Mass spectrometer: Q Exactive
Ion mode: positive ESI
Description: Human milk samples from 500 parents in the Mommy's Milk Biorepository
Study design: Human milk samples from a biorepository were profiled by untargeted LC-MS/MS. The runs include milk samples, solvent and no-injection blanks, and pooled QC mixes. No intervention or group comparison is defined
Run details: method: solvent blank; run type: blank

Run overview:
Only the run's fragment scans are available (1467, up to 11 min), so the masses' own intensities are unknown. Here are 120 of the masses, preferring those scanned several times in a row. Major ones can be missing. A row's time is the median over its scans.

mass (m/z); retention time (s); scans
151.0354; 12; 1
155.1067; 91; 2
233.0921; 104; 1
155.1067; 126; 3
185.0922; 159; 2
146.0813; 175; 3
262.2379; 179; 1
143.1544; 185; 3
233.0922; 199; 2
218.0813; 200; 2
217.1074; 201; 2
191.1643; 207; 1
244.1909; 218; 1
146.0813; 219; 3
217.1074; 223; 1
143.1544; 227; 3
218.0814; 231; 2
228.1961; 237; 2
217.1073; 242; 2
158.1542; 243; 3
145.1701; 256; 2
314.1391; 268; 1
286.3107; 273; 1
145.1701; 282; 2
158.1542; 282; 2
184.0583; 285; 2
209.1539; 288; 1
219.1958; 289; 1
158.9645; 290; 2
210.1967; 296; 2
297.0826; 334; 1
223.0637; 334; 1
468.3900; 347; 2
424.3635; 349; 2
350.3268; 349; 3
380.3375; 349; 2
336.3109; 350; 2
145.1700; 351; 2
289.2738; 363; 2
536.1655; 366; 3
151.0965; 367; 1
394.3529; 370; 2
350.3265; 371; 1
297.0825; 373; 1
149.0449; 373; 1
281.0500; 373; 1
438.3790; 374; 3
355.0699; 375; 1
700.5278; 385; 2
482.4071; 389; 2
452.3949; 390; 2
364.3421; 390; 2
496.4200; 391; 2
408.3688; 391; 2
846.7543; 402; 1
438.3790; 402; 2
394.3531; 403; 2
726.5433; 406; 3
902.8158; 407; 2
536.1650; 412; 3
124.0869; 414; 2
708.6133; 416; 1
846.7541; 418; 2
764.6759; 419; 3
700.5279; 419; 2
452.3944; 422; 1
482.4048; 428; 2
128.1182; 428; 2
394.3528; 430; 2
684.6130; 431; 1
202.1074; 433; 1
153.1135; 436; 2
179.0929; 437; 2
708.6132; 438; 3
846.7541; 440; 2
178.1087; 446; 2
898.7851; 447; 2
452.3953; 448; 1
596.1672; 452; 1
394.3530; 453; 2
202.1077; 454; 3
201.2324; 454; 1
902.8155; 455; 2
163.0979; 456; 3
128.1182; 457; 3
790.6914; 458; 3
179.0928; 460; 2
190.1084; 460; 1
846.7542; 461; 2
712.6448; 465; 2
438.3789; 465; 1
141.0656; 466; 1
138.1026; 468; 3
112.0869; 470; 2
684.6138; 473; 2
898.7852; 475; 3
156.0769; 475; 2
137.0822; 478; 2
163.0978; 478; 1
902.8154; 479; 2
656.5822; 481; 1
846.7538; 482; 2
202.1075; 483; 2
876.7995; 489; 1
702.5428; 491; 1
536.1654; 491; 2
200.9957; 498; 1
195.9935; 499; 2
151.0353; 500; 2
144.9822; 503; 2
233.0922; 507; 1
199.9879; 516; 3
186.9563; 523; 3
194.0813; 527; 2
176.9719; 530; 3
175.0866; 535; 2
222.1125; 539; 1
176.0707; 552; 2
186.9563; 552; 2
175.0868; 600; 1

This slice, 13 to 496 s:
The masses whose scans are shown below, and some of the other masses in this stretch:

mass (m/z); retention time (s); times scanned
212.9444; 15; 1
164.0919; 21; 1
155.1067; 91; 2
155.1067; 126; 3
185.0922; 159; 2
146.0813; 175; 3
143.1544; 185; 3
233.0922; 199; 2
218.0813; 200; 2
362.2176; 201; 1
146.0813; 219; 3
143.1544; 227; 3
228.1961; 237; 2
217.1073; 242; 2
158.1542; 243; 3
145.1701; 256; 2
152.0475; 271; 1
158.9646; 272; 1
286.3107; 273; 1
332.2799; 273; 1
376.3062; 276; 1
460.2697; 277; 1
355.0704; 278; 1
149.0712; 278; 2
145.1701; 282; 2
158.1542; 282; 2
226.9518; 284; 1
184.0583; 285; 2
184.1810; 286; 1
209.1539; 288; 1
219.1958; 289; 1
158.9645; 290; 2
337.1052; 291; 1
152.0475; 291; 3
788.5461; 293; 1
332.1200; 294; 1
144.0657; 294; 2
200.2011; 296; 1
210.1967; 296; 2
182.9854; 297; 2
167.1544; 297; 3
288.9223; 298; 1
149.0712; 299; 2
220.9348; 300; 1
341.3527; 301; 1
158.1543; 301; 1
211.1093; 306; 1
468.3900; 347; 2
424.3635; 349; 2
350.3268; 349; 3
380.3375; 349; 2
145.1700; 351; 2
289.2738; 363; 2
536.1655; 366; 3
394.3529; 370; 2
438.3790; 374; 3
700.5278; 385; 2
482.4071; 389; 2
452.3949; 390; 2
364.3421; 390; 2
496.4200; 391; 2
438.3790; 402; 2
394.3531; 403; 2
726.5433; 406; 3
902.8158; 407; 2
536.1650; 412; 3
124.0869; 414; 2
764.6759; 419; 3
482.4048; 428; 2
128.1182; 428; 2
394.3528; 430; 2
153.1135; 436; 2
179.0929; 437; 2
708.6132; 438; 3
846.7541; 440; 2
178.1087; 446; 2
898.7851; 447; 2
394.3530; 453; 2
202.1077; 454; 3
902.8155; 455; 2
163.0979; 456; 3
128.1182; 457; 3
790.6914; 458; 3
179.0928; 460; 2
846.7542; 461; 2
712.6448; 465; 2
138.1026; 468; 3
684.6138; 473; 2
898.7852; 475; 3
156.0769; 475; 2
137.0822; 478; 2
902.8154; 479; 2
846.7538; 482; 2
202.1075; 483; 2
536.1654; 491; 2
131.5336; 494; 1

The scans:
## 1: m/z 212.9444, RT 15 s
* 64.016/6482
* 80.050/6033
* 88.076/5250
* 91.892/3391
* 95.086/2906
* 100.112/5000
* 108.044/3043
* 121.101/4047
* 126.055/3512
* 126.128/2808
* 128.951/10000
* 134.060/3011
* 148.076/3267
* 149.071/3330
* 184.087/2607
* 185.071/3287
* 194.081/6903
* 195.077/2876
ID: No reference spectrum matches. No confident formula.

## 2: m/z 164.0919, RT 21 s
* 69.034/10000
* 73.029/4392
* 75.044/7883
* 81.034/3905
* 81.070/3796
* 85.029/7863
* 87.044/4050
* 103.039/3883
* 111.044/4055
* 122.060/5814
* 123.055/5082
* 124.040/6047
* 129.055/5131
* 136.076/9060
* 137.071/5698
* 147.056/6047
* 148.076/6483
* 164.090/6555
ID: The ion is C6H14NO4+.

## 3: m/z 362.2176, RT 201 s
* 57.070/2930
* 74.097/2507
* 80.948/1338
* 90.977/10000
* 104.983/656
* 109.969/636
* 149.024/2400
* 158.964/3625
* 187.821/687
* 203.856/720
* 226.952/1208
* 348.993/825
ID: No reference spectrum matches. No confident formula. Low-mass fragments fit 74.097 C4H12N+, 57.070 C4H9+.

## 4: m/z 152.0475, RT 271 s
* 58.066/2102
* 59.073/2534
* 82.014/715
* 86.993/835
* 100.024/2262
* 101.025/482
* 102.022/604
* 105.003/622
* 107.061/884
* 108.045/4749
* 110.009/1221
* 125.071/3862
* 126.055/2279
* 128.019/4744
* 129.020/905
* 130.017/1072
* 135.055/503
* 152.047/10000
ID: The ion is C6H11KNO+. This ion alone may not settle the call. Some main peaks are unassigned, so the spectrum may be mixed.

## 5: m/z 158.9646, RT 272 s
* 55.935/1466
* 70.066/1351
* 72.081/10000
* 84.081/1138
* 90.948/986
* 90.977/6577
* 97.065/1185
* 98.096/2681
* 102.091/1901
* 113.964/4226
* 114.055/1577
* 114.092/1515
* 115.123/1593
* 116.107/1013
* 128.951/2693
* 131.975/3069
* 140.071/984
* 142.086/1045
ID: Likely salt cluster ion. This scan alone may not settle the call. (p = 0.78)

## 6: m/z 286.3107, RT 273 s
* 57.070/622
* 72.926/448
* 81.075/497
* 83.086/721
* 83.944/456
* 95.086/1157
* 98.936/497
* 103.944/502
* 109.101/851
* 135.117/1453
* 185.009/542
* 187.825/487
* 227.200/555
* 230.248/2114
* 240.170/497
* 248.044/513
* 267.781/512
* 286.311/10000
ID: Ion formula probably C18H40NO+.

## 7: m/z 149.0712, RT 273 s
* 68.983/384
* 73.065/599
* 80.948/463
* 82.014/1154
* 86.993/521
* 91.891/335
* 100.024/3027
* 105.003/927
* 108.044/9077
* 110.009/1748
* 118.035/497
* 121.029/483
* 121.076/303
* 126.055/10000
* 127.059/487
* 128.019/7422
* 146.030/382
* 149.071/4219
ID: The ion is C8H9N2O+. Some main peaks are unassigned, so the spectrum may be mixed.

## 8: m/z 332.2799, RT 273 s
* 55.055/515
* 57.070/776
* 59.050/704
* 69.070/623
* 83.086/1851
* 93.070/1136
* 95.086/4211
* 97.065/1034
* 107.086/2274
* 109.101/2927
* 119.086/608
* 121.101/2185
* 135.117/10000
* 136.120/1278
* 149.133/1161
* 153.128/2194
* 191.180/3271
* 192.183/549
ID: Fragments: 135.117 C10H15+, 95.086 C7H11+. C18H38NO4+; most likely C18H34O4 as [M+NH4]+. No structure assigned. (p = 0.88).
Structure candidates for C18H34O4 [M+NH4]+, most likely first:
- CC(C)CC(C)(C#CC(C)(CC(C)C)OCCO)OCCO, p=0.29
- something else, p=0.71

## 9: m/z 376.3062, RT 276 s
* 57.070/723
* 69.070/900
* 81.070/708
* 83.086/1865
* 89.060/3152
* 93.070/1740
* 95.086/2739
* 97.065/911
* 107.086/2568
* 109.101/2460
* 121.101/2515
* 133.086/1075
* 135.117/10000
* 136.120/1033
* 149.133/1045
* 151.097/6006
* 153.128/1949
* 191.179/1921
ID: C20H42NO5+; most likely C20H38O5 as [M+NH4]+. No structure assigned. (p = 0.88)

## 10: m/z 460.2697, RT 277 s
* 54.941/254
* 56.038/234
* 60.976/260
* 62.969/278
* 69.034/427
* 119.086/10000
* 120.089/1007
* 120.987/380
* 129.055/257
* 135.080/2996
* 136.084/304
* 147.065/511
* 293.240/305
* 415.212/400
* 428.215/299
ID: C26H38NO6+; most likely C26H34O6 as [M+NH4]+. No structure assigned. This scan alone may not settle the call. (p = 0.75)

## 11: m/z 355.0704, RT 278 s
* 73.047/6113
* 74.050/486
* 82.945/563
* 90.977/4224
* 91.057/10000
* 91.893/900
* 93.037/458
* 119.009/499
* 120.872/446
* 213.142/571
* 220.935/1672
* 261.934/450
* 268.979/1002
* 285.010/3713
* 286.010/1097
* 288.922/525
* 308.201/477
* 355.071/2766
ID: Likely inorganic or metal-containing ion. (p = 0.80)

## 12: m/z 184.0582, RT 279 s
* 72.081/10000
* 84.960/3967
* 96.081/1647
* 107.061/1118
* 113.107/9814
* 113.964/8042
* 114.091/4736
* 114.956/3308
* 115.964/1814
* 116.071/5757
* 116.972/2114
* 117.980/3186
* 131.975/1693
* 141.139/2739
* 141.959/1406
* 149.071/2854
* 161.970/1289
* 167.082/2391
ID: Assigned product ions: 116.071 C5H10NO2+, 72.081 C4H10N+. Ion formula probably C6H11NNaO4+. Some main peaks are unassigned, so the spectrum may be mixed.

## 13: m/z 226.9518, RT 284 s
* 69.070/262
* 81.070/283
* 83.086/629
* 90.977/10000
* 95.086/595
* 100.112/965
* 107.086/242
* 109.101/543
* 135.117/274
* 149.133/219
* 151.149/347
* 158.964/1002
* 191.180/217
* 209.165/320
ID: Likely salt cluster ion. (p = 0.97)

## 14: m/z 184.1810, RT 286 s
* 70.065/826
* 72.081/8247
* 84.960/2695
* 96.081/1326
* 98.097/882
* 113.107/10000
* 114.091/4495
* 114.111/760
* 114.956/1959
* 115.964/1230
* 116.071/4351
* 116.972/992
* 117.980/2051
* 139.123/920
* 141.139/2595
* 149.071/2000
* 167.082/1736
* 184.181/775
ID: Ion formula probably C10H22N3+. (p = 0.56).
Structure candidates for C10H23N3O [M+H-H2O]+, most likely first:
- N-[4-(4-aminobutylamino)butyl]acetamide, CC(=O)NCCCCNCCCCN, p=0.10
- something else, p=0.90

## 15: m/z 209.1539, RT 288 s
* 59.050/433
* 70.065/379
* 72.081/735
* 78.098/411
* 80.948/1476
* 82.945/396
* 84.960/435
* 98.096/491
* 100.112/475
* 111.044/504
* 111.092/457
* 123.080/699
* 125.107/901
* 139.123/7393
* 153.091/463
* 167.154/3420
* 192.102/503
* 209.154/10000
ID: Ion formula probably C13H21O2+. This scan alone may not settle the call. Some main peaks are unassigned, so the spectrum may be mixed.

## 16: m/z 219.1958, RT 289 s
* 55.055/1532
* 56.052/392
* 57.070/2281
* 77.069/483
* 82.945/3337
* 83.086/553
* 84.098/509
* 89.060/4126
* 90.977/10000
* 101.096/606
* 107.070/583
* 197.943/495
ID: Peaks explained: 107.070 C4H11O3+, 101.096 C6H13O+, 83.086 C6H11+, 57.070 C4H9+, 55.055 C4H7+. Ion formula probably C12H27O3+. Some main peaks are unassigned, so the spectrum may be mixed.

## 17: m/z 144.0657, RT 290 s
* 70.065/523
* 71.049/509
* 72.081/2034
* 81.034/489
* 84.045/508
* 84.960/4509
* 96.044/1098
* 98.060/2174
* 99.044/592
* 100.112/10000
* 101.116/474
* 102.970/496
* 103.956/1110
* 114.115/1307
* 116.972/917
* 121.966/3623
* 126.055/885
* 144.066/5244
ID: The ion is C6H10NO3+. This ion alone may not settle the call. Some main peaks are unassigned, so the spectrum may be mixed.

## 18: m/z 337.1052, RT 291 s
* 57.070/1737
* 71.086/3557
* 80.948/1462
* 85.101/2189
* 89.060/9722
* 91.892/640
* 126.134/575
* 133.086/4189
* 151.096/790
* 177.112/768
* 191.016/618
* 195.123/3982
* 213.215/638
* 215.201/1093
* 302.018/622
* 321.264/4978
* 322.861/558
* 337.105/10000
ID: [M+Na]+ of C18H18O5, probably Diethylene glycol dibenzoate, O=C(OCCOCCOC(=O)c1ccccc1)c1ccccc1. This ion alone may not settle the call. (p = 0.79)

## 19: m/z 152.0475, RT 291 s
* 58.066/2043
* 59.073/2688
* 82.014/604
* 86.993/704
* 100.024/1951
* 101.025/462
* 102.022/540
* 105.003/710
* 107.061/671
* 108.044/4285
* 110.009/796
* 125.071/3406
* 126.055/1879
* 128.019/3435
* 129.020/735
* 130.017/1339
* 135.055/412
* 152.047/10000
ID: The ion is C6H11KNO+. This ion alone may not settle the call. Some main peaks are unassigned, so the spectrum may be mixed.

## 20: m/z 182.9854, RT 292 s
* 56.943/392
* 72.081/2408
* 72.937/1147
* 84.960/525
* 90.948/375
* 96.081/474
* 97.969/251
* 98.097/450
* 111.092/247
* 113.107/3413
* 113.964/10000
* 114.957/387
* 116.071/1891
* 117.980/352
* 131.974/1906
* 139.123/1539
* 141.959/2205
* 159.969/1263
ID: Likely inorganic or metal-containing ion. (p = 0.80)

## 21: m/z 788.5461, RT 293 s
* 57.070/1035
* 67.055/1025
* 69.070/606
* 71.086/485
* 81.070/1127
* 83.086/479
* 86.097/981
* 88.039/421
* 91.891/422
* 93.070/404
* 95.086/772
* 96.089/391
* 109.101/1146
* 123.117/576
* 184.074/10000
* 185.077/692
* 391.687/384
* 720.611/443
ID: Likely the lipid PS 36:2 (C42H78NO10P, [M+H]+). (p = 0.81)

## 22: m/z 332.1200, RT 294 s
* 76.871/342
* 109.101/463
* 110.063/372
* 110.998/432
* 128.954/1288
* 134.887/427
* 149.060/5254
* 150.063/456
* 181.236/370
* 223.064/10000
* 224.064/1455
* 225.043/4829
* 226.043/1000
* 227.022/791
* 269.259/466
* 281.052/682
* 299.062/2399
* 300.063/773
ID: Likely siloxane background ion. (p = 0.95)

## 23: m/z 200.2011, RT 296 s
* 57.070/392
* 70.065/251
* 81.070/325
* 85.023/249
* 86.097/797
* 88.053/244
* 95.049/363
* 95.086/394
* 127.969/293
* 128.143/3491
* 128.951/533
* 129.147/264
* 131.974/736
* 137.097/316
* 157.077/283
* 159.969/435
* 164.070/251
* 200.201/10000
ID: C12H26NO+; most likely C12H25NO as [M+H]+. No structure assigned. (p = 0.77).
Structure candidates for C12H25NO [M+H]+, most likely first:
- Dodecanamide, CCCCCCCCCCCC(N)=O, p=0.07
- 3,4-dimethyl-3-(2-methylprop-1-enoxymethyl)pentan-1-amine, CC(C)=COCC(C)(CCN)C(C)C, p=0.03
- something else, p=0.90

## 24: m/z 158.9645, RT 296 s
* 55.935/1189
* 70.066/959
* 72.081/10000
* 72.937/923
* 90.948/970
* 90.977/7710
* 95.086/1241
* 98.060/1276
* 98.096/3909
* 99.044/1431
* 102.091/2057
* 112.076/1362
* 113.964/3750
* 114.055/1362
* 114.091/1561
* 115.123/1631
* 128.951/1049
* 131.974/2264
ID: Likely salt cluster ion. This scan alone may not settle the call. (p = 0.78)

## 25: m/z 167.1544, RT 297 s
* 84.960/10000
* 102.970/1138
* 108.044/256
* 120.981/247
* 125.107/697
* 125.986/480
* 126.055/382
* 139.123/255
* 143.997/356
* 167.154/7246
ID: Ion formula probably C10H19N2+. Possibly formed in the source. Some main peaks are unassigned, so the spectrum may be mixed.

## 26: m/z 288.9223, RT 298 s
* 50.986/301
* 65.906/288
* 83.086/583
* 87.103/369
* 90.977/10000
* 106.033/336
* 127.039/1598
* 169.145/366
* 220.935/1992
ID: Likely inorganic or metal-containing ion. This scan alone may not settle the call. (p = 0.78)

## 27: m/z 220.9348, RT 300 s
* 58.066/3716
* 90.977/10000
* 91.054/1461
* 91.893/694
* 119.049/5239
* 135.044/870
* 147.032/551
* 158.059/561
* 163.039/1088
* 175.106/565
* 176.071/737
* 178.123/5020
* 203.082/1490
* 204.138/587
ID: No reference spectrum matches. No confident formula.

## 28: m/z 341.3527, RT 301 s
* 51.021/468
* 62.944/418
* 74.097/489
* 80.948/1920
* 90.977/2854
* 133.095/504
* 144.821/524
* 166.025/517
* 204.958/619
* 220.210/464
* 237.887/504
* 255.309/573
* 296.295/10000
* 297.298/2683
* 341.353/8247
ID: Assigned product ions: 296.295 C19H38NO+, 74.097 C4H12N+. C21H45N2O+; most likely C21H44N2O as [M+H]+. No structure assigned. (p = 0.89). Likely class: Fatty Acyls.
Structure candidates for C21H44N2O [M+H]+, most likely first:
- N-[3-(dimethylamino)propyl]hexadecanamide, CCCCCCCCCCCCCCCC(=O)NCCCN(C)C, p=0.45
- N-[2-(dimethylamino)ethyl]heptadecanamide, CCCCCCCCCCCCCCCCC(=O)NCCN(C)C, p=0.08
- something else, p=0.47

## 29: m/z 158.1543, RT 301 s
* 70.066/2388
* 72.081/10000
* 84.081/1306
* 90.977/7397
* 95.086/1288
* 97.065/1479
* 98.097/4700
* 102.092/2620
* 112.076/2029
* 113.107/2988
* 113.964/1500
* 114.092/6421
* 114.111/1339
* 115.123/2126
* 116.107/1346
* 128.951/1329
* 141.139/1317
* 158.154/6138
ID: Fragment formulas: 114.092 C6H12NO+, 98.097 C6H12N+, 72.081 C4H10N+. C9H20NO+; most likely C9H19NO as [M+H]+. No structure assigned. (p = 0.88)

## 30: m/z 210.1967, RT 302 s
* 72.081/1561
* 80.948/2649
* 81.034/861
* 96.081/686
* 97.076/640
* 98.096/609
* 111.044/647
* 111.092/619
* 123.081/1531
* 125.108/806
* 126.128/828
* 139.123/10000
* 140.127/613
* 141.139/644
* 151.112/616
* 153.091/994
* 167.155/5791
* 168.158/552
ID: Peaks explained: 167.155 C10H19N2+, 139.123 C8H15N2+, 126.128 C8H16N+, 125.108 C7H13N2+, 96.081 C6H10N+, 72.081 C4H10N+. Ion formula probably C12H24N3+. (p = 0.89)

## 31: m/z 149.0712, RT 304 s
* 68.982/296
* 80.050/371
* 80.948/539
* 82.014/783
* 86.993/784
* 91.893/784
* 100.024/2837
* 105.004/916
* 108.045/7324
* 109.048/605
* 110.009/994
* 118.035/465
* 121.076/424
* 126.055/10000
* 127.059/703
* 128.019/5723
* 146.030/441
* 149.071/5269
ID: Assigned product ions: 121.076 C7H9N2+, 108.045 C6H6NO+. The ion is C8H9N2O+. Some main peaks are unassigned, so the spectrum may be mixed.

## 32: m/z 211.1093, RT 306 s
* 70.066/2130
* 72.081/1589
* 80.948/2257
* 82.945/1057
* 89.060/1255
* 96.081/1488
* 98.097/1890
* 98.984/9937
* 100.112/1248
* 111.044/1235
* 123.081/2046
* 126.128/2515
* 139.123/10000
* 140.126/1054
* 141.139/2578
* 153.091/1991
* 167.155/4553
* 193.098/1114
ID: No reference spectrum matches. No confident formula. Losses from the precursor: H2O to 193.098. Low-mass fragments fit 139.123 C8H15N2+, 123.081 C8H11O+, 98.097 C6H12N+, 72.081 C4H10N+, 70.066 C4H8N+.

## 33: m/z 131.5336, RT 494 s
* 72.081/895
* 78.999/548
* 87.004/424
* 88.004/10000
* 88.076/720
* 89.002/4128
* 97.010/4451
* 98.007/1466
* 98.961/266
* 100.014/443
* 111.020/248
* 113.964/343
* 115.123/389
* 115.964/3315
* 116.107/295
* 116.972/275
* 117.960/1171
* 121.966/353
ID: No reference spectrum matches. No confident formula.

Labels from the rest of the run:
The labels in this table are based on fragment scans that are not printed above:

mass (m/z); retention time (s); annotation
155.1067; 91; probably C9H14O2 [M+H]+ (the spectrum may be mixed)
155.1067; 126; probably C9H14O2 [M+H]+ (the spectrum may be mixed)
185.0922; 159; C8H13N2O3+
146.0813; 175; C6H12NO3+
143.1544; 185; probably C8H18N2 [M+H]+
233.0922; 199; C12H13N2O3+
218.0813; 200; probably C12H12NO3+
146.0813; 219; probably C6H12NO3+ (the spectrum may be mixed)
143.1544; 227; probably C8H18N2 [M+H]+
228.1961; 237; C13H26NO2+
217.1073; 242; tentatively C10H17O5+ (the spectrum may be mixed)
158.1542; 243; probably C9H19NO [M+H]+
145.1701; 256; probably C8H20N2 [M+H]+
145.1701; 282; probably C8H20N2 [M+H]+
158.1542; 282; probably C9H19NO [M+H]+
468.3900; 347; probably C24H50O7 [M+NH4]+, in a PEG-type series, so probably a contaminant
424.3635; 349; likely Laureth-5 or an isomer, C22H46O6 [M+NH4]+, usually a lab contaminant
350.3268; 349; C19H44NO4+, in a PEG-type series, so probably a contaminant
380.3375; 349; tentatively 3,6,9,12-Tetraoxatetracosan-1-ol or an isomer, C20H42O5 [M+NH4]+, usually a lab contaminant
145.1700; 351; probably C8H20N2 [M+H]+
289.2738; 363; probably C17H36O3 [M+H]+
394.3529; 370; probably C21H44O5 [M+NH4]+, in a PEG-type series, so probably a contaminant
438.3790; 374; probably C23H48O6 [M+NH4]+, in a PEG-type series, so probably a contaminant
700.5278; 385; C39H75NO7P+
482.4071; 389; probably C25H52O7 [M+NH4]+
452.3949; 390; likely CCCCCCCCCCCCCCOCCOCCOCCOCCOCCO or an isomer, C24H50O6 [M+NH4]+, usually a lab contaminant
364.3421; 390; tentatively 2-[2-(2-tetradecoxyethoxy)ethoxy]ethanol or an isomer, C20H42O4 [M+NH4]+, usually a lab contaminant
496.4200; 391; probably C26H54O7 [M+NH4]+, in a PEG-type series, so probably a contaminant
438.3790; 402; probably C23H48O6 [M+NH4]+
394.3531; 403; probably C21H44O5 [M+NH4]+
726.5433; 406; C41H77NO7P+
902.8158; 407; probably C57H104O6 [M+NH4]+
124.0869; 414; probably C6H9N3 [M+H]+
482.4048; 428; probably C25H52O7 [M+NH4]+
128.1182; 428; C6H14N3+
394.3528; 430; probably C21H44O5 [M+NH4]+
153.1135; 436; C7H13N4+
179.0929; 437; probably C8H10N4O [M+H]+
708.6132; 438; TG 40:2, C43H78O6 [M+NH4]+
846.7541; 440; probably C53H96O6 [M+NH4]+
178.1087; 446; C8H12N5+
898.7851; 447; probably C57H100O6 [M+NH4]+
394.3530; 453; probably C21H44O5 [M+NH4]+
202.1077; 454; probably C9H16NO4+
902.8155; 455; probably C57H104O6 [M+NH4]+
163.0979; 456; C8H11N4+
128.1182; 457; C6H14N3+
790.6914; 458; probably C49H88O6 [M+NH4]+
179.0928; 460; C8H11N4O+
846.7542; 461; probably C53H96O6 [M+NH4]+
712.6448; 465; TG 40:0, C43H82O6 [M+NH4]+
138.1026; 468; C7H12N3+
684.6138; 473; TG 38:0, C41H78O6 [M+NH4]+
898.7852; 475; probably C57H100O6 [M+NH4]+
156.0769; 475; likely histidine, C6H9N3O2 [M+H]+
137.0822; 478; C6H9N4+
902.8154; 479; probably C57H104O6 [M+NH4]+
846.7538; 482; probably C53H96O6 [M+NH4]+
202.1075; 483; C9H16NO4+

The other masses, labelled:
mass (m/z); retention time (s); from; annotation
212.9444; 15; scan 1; unassigned
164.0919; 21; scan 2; probably C6H14NO4+
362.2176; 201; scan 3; unassigned
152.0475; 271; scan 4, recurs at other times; probably C6H11KNO+ (the spectrum may be mixed) (perhaps background, or a peak's tail)
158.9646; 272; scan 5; probably a salt cluster ion
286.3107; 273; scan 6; tentatively C18H40NO+
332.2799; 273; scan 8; probably C18H34O4 [M+NH4]+
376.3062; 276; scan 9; probably C20H38O5 [M+NH4]+
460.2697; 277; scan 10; probably C26H34O6 [M+NH4]+
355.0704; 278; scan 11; probably an inorganic or metal-containing ion
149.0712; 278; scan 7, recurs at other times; probably C8H9N2O+ (the spectrum may be mixed) (perhaps background, or a peak's tail)
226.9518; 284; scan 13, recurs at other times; probably a salt cluster ion (perhaps background, or a peak's tail)
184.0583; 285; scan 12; tentatively C6H11NNaO4+ (the spectrum may be mixed)
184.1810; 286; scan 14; tentatively C10H22N3+
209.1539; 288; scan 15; tentatively C13H21O2+ (the spectrum may be mixed)
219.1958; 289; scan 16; tentatively C12H27O3+ (the spectrum may be mixed)
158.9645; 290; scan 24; probably a salt cluster ion
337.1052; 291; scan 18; likely Diethylene glycol dibenzoate, C18H18O5 [M+Na]+, usually a lab contaminant
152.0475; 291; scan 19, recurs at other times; probably C6H11KNO+ (the spectrum may be mixed) (perhaps background, or a peak's tail)
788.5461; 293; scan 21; likely PS 36:2, C42H78NO10P [M+H]+
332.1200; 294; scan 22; probably a siloxane background ion
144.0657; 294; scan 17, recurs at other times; probably C6H10NO3+ (the spectrum may be mixed) (perhaps background, or a peak's tail)
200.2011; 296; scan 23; probably C12H25NO [M+H]+
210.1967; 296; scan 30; tentatively C12H24N3+
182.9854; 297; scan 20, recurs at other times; probably an inorganic or metal-containing ion (perhaps background, or a peak's tail)
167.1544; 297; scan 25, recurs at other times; tentatively C10H19N2+ (the spectrum may be mixed) (perhaps background, or a peak's tail)
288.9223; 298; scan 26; probably an inorganic or metal-containing ion
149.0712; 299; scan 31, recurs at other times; probably C8H9N2O+ (the spectrum may be mixed) (perhaps background, or a peak's tail)
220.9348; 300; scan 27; unassigned
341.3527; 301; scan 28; probably C21H44N2O [M+H]+
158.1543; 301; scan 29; probably C9H19NO [M+H]+
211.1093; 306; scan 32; unassigned
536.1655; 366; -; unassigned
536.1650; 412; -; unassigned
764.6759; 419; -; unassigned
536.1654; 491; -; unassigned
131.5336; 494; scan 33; unassigned